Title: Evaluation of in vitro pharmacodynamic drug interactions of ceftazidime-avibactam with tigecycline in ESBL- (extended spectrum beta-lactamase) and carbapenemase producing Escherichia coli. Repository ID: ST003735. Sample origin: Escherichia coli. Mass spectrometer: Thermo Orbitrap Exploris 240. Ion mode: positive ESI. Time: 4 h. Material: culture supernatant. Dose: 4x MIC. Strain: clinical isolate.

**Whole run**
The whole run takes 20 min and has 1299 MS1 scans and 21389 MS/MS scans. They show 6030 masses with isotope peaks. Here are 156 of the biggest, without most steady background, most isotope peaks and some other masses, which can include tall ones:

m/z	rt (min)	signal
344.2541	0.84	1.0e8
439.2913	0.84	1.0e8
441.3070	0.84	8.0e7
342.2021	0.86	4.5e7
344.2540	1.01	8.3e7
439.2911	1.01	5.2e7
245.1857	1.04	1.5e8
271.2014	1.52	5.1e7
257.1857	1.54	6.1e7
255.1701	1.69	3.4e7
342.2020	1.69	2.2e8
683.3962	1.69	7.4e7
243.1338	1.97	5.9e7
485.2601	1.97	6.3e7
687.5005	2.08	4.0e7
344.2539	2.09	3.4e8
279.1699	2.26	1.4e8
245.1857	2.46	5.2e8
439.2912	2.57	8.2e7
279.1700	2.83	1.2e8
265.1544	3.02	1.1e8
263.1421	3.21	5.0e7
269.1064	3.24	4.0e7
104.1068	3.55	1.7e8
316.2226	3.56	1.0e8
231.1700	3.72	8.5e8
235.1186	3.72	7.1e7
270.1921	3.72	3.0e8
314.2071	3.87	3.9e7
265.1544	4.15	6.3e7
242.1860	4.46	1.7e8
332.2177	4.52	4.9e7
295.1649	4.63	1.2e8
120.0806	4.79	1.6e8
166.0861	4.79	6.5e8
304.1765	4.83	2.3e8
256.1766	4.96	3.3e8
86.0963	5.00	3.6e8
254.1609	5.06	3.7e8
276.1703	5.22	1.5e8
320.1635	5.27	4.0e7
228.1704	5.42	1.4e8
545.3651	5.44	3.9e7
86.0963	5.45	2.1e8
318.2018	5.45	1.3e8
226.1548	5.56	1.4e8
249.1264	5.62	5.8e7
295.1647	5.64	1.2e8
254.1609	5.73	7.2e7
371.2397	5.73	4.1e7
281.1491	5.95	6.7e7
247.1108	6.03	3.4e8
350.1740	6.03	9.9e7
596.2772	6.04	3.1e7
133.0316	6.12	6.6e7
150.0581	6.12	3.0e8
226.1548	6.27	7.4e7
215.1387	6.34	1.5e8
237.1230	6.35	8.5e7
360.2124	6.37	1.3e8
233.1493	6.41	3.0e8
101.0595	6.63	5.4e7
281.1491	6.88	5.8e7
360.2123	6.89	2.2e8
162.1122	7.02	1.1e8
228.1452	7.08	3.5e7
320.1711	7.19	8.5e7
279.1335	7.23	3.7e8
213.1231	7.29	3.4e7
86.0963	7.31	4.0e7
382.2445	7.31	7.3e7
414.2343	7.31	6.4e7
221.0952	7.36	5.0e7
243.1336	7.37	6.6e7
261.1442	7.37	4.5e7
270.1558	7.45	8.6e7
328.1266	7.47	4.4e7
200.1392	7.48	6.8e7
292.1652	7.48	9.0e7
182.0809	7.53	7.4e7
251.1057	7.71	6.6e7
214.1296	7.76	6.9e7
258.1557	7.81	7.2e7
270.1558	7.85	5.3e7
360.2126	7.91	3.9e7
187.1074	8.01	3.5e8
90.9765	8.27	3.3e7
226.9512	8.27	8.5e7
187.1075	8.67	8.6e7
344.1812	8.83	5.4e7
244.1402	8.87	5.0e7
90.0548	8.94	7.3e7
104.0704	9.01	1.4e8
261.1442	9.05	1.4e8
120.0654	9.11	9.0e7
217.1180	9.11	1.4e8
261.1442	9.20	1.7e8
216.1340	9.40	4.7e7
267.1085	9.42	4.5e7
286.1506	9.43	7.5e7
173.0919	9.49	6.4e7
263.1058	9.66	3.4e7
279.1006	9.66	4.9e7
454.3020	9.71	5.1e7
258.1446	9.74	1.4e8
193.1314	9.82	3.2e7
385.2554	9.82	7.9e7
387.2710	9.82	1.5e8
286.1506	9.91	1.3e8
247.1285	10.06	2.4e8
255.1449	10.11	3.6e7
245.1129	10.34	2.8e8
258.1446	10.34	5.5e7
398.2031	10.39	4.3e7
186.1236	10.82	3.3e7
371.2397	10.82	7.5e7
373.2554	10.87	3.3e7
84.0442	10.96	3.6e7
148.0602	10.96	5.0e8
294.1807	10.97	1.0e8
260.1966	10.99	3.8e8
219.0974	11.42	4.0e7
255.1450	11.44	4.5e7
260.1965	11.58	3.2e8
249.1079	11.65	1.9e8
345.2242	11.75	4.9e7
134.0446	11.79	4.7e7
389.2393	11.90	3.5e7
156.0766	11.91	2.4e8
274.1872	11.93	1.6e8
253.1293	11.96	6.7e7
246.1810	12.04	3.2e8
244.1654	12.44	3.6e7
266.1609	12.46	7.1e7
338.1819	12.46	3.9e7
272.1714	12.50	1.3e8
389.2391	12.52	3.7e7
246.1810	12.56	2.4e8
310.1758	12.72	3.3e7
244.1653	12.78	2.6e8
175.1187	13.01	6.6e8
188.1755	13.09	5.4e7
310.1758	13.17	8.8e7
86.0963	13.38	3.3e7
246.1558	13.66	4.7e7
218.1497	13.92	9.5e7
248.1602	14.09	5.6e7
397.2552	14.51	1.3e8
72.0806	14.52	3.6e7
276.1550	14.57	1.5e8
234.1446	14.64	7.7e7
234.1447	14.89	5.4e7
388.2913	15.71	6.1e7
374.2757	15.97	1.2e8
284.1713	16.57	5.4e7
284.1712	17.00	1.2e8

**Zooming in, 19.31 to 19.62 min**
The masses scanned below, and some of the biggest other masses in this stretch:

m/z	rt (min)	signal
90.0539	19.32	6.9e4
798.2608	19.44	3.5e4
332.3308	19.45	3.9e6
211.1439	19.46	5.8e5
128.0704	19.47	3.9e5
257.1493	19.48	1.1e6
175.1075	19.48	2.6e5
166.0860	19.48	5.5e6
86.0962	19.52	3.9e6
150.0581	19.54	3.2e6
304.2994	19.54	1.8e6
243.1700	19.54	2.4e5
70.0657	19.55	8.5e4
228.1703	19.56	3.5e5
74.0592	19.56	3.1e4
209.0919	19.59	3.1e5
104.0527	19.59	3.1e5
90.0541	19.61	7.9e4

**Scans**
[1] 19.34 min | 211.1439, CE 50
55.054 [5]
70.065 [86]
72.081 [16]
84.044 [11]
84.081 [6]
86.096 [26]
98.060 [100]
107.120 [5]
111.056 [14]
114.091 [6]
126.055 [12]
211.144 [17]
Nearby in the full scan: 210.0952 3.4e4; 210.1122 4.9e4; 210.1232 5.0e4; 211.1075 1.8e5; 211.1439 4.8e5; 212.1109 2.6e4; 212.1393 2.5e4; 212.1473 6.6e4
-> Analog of Leucylproline (CC(C)CC(N)C(=O)N1CCCC1C(=O)O); mass difference -18.0106, -H2O. Ion formula C11H19N2O2+. Treat the relationship as a lead only.
Peak formulas, by exact mass:
- 211.144 = precursor
- 114.091 = C6H12NO+ loss of C5H7NO
- 98.060 = C5H8NO+ loss of C6H11NO
- 86.096 = C5H12N+ loss of C6H7NO2
- 84.081 = C5H10N+ loss of C6H9NO2
- 84.044 = C4H6NO+ loss of C7H13NO
- 72.081 = C4H10N+ loss of C7H9NO2
- 70.065 = C4H8N+ loss of C7H11NO2
- 55.054 = C4H7+ loss of C7H12N2O2

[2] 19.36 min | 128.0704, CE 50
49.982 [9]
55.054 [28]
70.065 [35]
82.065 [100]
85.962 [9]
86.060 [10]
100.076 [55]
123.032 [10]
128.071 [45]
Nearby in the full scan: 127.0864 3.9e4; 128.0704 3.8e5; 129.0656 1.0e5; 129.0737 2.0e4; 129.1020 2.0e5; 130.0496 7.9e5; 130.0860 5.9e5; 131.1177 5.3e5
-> Composition C6H10NO2+; not identified further. Estimated probability 0.99.
Possible structures for C6H9NO2 [M+H]+ (probability):
- 0.21 5,6,7,7a-tetrahydro-3H-pyrrolo[1,2-c][1,3]oxazol-1-one, O=C1OCN2CCCC12
- 0.79 something else
Peak formulas, by exact mass:
- 128.071 = precursor
- 100.076 = C5H10NO+ loss of CO
- 86.060 = C4H8NO+ loss of C2H2O
- 82.065 = C5H8N+ loss of CH2O2
- 70.065 = C4H8N+ loss of C2H2O2
- 55.054 = C4H7+ loss of C2H3NO2

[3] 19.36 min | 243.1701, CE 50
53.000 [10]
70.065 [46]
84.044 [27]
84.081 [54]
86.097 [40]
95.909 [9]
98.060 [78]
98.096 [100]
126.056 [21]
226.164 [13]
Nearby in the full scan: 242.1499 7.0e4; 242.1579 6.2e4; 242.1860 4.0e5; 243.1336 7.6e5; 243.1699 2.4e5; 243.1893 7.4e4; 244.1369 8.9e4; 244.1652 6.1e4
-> Composition C12H23N2O3+; not identified further. Estimated probability 0.96.
Peak formulas, by exact mass:
- 126.056 = C6H8NO2+ loss of C6H15NO
- 98.096 = C6H12N+ loss of C6H11NO3
- 98.060 = C5H8NO+ loss of C7H15NO2
- 86.097 = C5H12N+ loss of C7H11NO3
- 84.081 = C5H10N+ loss of C7H13NO3
- 84.044 = C4H6NO+ loss of C8H17NO2
- 70.065 = C4H8N+ loss of C8H15NO3

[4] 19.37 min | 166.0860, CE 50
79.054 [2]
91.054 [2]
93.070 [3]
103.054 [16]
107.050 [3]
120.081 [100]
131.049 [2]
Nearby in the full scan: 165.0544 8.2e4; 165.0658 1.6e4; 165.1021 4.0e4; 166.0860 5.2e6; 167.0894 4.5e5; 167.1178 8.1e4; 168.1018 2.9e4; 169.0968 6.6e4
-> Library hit: Phenylalanine; C9H11NO2; [M+H]+; NC(Cc1ccccc1)C(=O)O.
Peak formulas, by exact mass:
- 131.049 = C9H7O+ loss of H2O + NH3
- 120.081 = C8H10N+ loss of CH2O2
- 107.050 = C7H7O+ loss of C2H5NO
- 103.054 = C8H7+ loss of CH5NO2
- 93.070 = C7H9+ loss of C2H3NO2
- 91.054 = C7H7+ loss of C2H5NO2
- 79.054 = C6H7+ loss of C3H5NO2

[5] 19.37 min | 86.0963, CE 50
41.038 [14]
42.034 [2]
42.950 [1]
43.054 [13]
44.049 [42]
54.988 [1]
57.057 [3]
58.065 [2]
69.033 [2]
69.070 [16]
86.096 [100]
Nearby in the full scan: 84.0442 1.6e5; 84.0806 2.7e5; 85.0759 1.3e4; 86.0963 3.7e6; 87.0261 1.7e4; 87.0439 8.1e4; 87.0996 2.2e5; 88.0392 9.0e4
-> Composition C5H12N+; not identified further. Possibly formed in the source. Estimated probability 1.00.
Peak formulas, by exact mass:
- 86.096 = precursor
- 69.070 = C5H9+ loss of NH3
- 58.065 = C3H8N+ loss of C2H4
- 44.049 = C2H6N+ loss of C3H6
- 43.054 = C3H7+ loss of C2H5N
- 42.034 = C2H4N+ loss of C3H8
- 41.038 = C3H5+ loss of C2H7N

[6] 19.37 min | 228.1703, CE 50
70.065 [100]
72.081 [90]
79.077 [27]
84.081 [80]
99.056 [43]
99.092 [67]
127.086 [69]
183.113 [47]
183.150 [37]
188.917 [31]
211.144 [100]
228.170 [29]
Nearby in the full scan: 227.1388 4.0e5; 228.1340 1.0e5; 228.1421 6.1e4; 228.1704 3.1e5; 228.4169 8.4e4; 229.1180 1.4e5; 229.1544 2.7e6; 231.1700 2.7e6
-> Composition C11H22N3O2+; not identified further. Estimated probability 0.97.
Peak formulas, by exact mass:
- 228.170 = precursor
- 211.144 = C11H19N2O2+ loss of NH3
- 183.150 = C10H19N2O+ loss of CH3NO
- 183.113 = C9H15N2O2+ loss of C2H7N
- 127.086 = C6H11N2O+ loss of C5H11NO
- 99.092 = C5H11N2+ loss of C6H11NO2
- 99.056 = C4H7N2O+ loss of C7H15NO
- 84.081 = C5H10N+ loss of C6H12N2O2
- 72.081 = C4H10N+ loss of C7H12N2O2
- 70.065 = C4H8N+ loss of C7H14N2O2

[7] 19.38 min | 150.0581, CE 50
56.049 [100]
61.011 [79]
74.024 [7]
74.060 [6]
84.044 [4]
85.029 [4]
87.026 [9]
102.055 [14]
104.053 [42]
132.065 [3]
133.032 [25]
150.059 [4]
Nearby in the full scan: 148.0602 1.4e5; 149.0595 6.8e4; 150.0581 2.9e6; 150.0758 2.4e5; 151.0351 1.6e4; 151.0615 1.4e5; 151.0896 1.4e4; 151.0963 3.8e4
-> C5H11NO2S, seen as [M+H]+. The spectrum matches Methionine, OC(=O)C(N)CCSC (MSI level 2).
Peak formulas, by exact mass:
- 150.059 = precursor
- 133.032 = C5H9O2S+ loss of NH3
- 104.053 = C4H10NS+ loss of CH2O2
- 102.055 = C4H8NO2+ loss of CH4S
- 87.026 = C4H7S+ loss of CH5NO2
- 85.029 = C4H5O2+
- 84.044 = C4H6NO+
- 74.060 = C3H8NO+ loss of C2H4OS
- 74.024 = C2H4NO2+ loss of C3H8S
- 61.011 = C2H5S+ loss of C3H7NO2
- 56.049 = C3H6N+ loss of C2H6O2S

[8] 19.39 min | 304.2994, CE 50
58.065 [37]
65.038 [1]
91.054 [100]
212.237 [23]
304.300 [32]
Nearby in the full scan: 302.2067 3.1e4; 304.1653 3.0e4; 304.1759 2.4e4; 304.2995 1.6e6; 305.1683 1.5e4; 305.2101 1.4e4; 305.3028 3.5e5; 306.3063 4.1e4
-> [M]+ of C21H38N: Benzododecinium, CCCCCCCCCCCC[N+](C)(C)Cc1ccccc1, or an isomer much like it. Estimated probability 0.97.
Peak formulas, by exact mass:
- 304.300 = precursor
- 212.237 = C14H30N+ loss of C7H8
- 91.054 = C7H7+
- 58.065 = C3H8N+

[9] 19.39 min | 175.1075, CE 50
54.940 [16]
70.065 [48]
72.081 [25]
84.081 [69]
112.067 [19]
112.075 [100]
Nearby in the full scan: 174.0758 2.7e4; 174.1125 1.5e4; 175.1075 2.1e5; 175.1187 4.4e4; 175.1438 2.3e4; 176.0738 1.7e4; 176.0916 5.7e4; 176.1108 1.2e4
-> Composition C7H15N2O3+; not identified further. Estimated probability 0.99.
Possible structures for C7H14N2O3 [M+H]+ (probability):
- 0.20 N-epsilon-Formyl-L-lysine, NC(CCCCNC=O)C(=O)O
- 0.80 something else
Peak formulas, by exact mass:
- 112.075 = C6H10NO+ loss of CH5NO2
- 84.081 = C5H10N+ loss of C2H5NO3
- 72.081 = C4H10N+ loss of C3H5NO3
- 70.065 = C4H8N+ loss of C3H7NO3

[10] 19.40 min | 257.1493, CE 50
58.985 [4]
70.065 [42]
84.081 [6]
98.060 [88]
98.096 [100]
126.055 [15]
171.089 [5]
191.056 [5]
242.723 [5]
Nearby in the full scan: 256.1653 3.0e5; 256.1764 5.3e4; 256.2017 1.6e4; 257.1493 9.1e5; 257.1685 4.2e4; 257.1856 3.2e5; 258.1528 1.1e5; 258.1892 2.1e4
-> Composition C12H21N2O4+; not identified further. Estimated probability 0.90.
Possible structures for C12H20N2O4 [M+H]+ (probability):
- 0.06 CCC(C)C(NC(=O)C1CCCN1C=O)C(=O)O (in silico)
- 0.04 CC(C)CC(NC(=O)C1CCCN1C=O)C(=O)O (in silico)
- 0.90 something else
Peak formulas, by exact mass:
- 126.055 = C6H8NO2+ loss of C6H13NO2
- 98.096 = C6H12N+ loss of C6H9NO4
- 98.060 = C5H8NO+ loss of C7H13NO3
- 84.081 = C5H10N+ loss of C7H11NO4
- 70.065 = C4H8N+ loss of C8H13NO4

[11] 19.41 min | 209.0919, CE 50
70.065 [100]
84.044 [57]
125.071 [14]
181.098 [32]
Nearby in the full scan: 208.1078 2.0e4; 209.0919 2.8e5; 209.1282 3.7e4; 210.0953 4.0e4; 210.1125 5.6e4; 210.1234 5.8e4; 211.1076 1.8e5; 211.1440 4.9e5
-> Composition C10H13N2O3+; not identified further. Estimated probability 1.00.
Possible structures (probability):
- 0.21 1,7-diazatricyclo[7.3.0.03,7]dodecane-2,6,8-trione, O=C1C2CCC(=O)N2C(=O)C2CCCN12 as [M+H]+
- 0.10 Cyclo(Pro-Glu), O=C(O)CCC1NC(=O)C2CCCN2C1=O as [M+H-H2O]+
- 0.06 PyroGlu-Pro, O=C1CCC(C(=O)N2CCCC2C(=O)O)N1 as [M+H-H2O]+
- 0.63 something else
Peak formulas, by exact mass:
- 181.098 = C9H13N2O2+ loss of CO
- 125.071 = C6H9N2O+ loss of C4H4O2
- 84.044 = C4H6NO+ loss of C6H7NO2
- 70.065 = C4H8N+ loss of C6H5NO3

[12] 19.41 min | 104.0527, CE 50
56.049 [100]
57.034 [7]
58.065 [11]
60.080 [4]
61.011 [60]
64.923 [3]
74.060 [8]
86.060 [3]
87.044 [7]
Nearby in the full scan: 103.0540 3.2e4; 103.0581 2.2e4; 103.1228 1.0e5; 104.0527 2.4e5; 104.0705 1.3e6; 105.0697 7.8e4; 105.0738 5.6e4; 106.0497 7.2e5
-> Composition C4H10NS+; not identified further. Possibly formed in the source. Estimated probability 1.00.
Peak formulas, by exact mass:
- 61.011 = C2H5S+ loss of C2H5N
- 60.080 = C3H10N+ loss of CS
- 58.065 = C3H8N+ loss of CH2S
- 56.049 = C3H6N+ loss of CH4S

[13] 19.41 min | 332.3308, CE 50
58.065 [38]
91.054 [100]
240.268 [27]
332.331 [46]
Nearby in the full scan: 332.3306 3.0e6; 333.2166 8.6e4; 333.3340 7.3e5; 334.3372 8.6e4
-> [M]+ of C23H42N: Benzyl-dimethyl-tetradecylammonium, CCCCCCCCCCCCCC[N+](C)(C)Cc1ccccc1, or an isomer much like it. Estimated probability 0.97. Likely class: Benzene and substituted derivatives.
Peak formulas, by exact mass:
- 332.331 = precursor
- 240.268 = C16H34N+ loss of C7H8
- 91.054 = C7H7+
- 58.065 = C3H8N+

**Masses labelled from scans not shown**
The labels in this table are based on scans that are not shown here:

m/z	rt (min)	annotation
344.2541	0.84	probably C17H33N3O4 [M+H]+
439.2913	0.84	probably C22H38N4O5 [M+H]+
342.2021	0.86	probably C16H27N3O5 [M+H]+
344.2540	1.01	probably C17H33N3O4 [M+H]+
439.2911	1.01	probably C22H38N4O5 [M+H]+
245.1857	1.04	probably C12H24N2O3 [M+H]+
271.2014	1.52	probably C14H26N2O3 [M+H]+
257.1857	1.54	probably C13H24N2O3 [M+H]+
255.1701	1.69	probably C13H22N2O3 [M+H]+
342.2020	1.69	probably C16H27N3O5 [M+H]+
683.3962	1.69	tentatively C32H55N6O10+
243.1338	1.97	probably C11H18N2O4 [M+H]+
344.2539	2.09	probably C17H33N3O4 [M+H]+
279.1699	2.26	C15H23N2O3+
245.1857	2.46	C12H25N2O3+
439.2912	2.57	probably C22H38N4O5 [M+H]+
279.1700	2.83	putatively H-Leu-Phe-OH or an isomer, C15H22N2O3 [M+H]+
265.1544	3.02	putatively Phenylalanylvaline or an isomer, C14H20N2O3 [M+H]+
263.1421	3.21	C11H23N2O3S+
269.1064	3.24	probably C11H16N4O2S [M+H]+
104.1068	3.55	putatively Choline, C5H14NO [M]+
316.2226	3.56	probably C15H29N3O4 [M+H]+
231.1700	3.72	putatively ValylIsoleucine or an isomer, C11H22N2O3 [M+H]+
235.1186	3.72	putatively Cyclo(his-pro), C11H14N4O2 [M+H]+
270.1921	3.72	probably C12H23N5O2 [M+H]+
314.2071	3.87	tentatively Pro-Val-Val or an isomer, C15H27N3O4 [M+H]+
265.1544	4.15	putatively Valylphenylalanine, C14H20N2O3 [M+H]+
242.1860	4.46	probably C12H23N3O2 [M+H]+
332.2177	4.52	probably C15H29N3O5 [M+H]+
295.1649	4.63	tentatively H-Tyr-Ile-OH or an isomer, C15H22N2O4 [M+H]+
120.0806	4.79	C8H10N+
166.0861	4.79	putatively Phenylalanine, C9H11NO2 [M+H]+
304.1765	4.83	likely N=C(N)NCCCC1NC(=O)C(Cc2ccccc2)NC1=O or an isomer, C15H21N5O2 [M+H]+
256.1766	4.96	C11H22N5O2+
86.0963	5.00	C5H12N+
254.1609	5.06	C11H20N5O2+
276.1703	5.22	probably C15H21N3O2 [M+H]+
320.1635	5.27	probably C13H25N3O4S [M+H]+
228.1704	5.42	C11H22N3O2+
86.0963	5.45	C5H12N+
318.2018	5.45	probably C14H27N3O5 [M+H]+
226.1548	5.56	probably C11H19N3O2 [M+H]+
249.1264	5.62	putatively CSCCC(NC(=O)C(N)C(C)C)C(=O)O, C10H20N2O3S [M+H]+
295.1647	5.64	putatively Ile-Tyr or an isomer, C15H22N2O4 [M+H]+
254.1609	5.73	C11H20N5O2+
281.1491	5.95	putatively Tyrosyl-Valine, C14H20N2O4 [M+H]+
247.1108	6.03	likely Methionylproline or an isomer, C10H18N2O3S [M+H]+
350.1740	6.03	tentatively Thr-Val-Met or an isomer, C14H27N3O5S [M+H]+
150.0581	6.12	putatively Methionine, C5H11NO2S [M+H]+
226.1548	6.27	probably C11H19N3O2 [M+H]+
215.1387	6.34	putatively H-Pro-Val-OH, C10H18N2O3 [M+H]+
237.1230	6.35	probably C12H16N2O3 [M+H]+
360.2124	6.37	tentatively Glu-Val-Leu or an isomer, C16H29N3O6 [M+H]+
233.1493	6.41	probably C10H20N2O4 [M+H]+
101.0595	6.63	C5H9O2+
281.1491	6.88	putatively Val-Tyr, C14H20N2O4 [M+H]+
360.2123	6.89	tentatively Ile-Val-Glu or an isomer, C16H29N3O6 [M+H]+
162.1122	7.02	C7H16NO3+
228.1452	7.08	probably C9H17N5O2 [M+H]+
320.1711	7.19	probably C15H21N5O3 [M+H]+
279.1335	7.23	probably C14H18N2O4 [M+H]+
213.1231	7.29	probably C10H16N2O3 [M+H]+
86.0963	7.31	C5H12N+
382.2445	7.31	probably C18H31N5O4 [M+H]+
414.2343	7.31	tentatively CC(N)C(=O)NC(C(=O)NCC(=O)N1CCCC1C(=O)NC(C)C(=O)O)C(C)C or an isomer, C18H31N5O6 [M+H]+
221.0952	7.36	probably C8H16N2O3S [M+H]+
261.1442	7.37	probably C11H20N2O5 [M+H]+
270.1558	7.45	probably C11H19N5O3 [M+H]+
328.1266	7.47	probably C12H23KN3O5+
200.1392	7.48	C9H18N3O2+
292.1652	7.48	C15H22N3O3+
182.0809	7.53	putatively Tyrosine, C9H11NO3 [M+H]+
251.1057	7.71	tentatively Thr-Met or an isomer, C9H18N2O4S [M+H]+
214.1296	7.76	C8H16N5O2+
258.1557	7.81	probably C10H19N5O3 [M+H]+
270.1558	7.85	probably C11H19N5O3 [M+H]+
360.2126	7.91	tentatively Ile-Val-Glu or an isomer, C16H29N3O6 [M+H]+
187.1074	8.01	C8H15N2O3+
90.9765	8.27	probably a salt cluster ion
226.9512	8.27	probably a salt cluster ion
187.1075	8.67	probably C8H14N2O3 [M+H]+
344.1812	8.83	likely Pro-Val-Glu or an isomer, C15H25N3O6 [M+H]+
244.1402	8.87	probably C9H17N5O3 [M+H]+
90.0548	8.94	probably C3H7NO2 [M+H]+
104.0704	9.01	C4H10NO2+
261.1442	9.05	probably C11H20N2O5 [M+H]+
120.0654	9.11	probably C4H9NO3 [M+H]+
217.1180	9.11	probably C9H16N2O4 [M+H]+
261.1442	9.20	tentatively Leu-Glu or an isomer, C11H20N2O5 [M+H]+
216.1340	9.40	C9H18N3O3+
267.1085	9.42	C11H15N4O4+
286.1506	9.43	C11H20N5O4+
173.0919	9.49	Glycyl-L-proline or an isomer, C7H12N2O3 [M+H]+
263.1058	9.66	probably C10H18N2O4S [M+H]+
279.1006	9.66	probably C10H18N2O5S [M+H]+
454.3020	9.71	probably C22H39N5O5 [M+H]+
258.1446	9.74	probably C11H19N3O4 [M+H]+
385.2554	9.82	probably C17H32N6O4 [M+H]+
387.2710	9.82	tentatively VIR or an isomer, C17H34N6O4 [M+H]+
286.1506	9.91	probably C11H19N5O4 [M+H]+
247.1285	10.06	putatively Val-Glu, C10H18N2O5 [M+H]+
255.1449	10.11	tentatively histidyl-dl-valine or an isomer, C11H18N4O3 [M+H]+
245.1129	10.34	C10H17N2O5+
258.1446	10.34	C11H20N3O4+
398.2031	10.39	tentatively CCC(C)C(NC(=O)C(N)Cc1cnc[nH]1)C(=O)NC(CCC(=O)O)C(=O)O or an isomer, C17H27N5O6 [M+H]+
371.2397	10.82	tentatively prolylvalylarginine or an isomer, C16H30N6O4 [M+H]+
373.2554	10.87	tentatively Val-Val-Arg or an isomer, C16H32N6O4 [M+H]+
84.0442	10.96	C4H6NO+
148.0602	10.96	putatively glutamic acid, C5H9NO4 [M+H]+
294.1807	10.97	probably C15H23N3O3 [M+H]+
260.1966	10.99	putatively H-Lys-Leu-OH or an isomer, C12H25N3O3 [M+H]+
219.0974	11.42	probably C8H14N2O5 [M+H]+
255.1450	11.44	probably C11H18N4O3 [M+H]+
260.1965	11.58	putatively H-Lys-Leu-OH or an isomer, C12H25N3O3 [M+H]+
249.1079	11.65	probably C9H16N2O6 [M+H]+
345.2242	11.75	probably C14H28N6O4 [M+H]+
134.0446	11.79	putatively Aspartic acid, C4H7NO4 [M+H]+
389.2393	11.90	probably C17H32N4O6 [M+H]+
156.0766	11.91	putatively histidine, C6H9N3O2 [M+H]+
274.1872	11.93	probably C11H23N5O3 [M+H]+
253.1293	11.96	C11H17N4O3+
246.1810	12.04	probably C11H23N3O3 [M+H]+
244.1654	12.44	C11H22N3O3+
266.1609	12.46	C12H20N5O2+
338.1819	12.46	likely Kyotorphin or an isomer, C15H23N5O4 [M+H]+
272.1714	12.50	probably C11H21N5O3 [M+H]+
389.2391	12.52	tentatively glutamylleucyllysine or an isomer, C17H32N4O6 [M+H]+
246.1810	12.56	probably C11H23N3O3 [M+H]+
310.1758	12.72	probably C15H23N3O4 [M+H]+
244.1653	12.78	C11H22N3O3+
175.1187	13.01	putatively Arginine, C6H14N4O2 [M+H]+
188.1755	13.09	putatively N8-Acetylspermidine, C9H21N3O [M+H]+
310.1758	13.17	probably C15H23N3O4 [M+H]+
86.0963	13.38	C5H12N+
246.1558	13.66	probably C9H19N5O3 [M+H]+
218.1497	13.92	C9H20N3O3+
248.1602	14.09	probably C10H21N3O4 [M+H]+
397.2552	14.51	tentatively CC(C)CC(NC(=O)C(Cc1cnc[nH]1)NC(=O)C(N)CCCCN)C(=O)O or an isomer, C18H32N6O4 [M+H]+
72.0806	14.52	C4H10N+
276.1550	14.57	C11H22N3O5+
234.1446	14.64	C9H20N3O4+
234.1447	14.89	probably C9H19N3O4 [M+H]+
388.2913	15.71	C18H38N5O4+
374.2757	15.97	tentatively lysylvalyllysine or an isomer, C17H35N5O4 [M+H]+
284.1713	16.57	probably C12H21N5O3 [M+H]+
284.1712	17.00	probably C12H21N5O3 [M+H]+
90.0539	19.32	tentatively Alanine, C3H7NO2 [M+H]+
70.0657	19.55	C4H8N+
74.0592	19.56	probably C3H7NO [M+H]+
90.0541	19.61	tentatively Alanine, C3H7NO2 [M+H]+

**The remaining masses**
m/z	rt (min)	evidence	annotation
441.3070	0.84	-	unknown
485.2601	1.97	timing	probably [2M+H]+ of the molecule that gives 243.1338 (C11H18N2O4)
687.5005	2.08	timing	probably [2M+H]+ of the molecule that gives 344.2539 (C17H33N3O4)
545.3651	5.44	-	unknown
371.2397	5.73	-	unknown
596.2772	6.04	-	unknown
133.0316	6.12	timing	probably [M+H-NH3]+ of the molecule that gives 150.0581 (putatively Methionine)
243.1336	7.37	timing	probably [M+H-H2O]+ of the molecule that gives 261.1442 (C11H20N2O5)
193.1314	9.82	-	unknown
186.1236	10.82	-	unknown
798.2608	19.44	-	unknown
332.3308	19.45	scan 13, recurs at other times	Benzyl-dimethyl-tetradecylammonium or an isomer, C23H42N [M]+, usually a lab contaminant (perhaps background, or a peak's tail)
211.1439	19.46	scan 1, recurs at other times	C11H19N2O2+ (perhaps background, or a peak's tail)
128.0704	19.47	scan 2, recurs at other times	C6H10NO2+ (perhaps background, or a peak's tail)
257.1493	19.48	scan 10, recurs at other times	C12H21N2O4+ (perhaps background, or a peak's tail)
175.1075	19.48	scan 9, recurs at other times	C7H15N2O3+ (perhaps background, or a peak's tail)
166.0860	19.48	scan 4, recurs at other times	putatively Phenylalanine, C9H11NO2 [M+H]+ (perhaps background, or a peak's tail)
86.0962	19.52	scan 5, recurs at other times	C5H12N+ (perhaps background, or a peak's tail)
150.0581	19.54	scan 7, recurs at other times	putatively Methionine, C5H11NO2S [M+H]+ (perhaps background, or a peak's tail)
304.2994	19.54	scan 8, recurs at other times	Benzododecinium or an isomer, C21H38N [M]+, usually a lab contaminant (perhaps background, or a peak's tail)
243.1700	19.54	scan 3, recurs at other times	C12H23N2O3+ (perhaps background, or a peak's tail)
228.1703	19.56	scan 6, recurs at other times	C11H22N3O2+ (perhaps background, or a peak's tail)
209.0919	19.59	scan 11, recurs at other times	C10H13N2O3+ (perhaps background, or a peak's tail)
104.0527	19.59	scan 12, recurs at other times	C4H10NS+ (perhaps background, or a peak's tail)

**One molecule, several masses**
- At 1.97 min, 2 masses probably come from one molecule, C11H18N2O4: 243.1338 [M+H]+ and 485.2601 [2M+H]+.
- At 2.09 min, 2 masses probably come from one molecule, C17H33N3O4: 344.2539 [M+H]+ and 687.5005 [2M+H]+.
- At 6.12 min, 2 masses probably come from one molecule, putatively Methionine (C5H11NO2S): 150.0581 [M+H]+ and 133.0316 [M+H-NH3]+.
- At 7.37 min, 2 masses probably come from one molecule, C11H20N2O5: 261.1442 [M+H]+ and 243.1336 [M+H-H2O]+.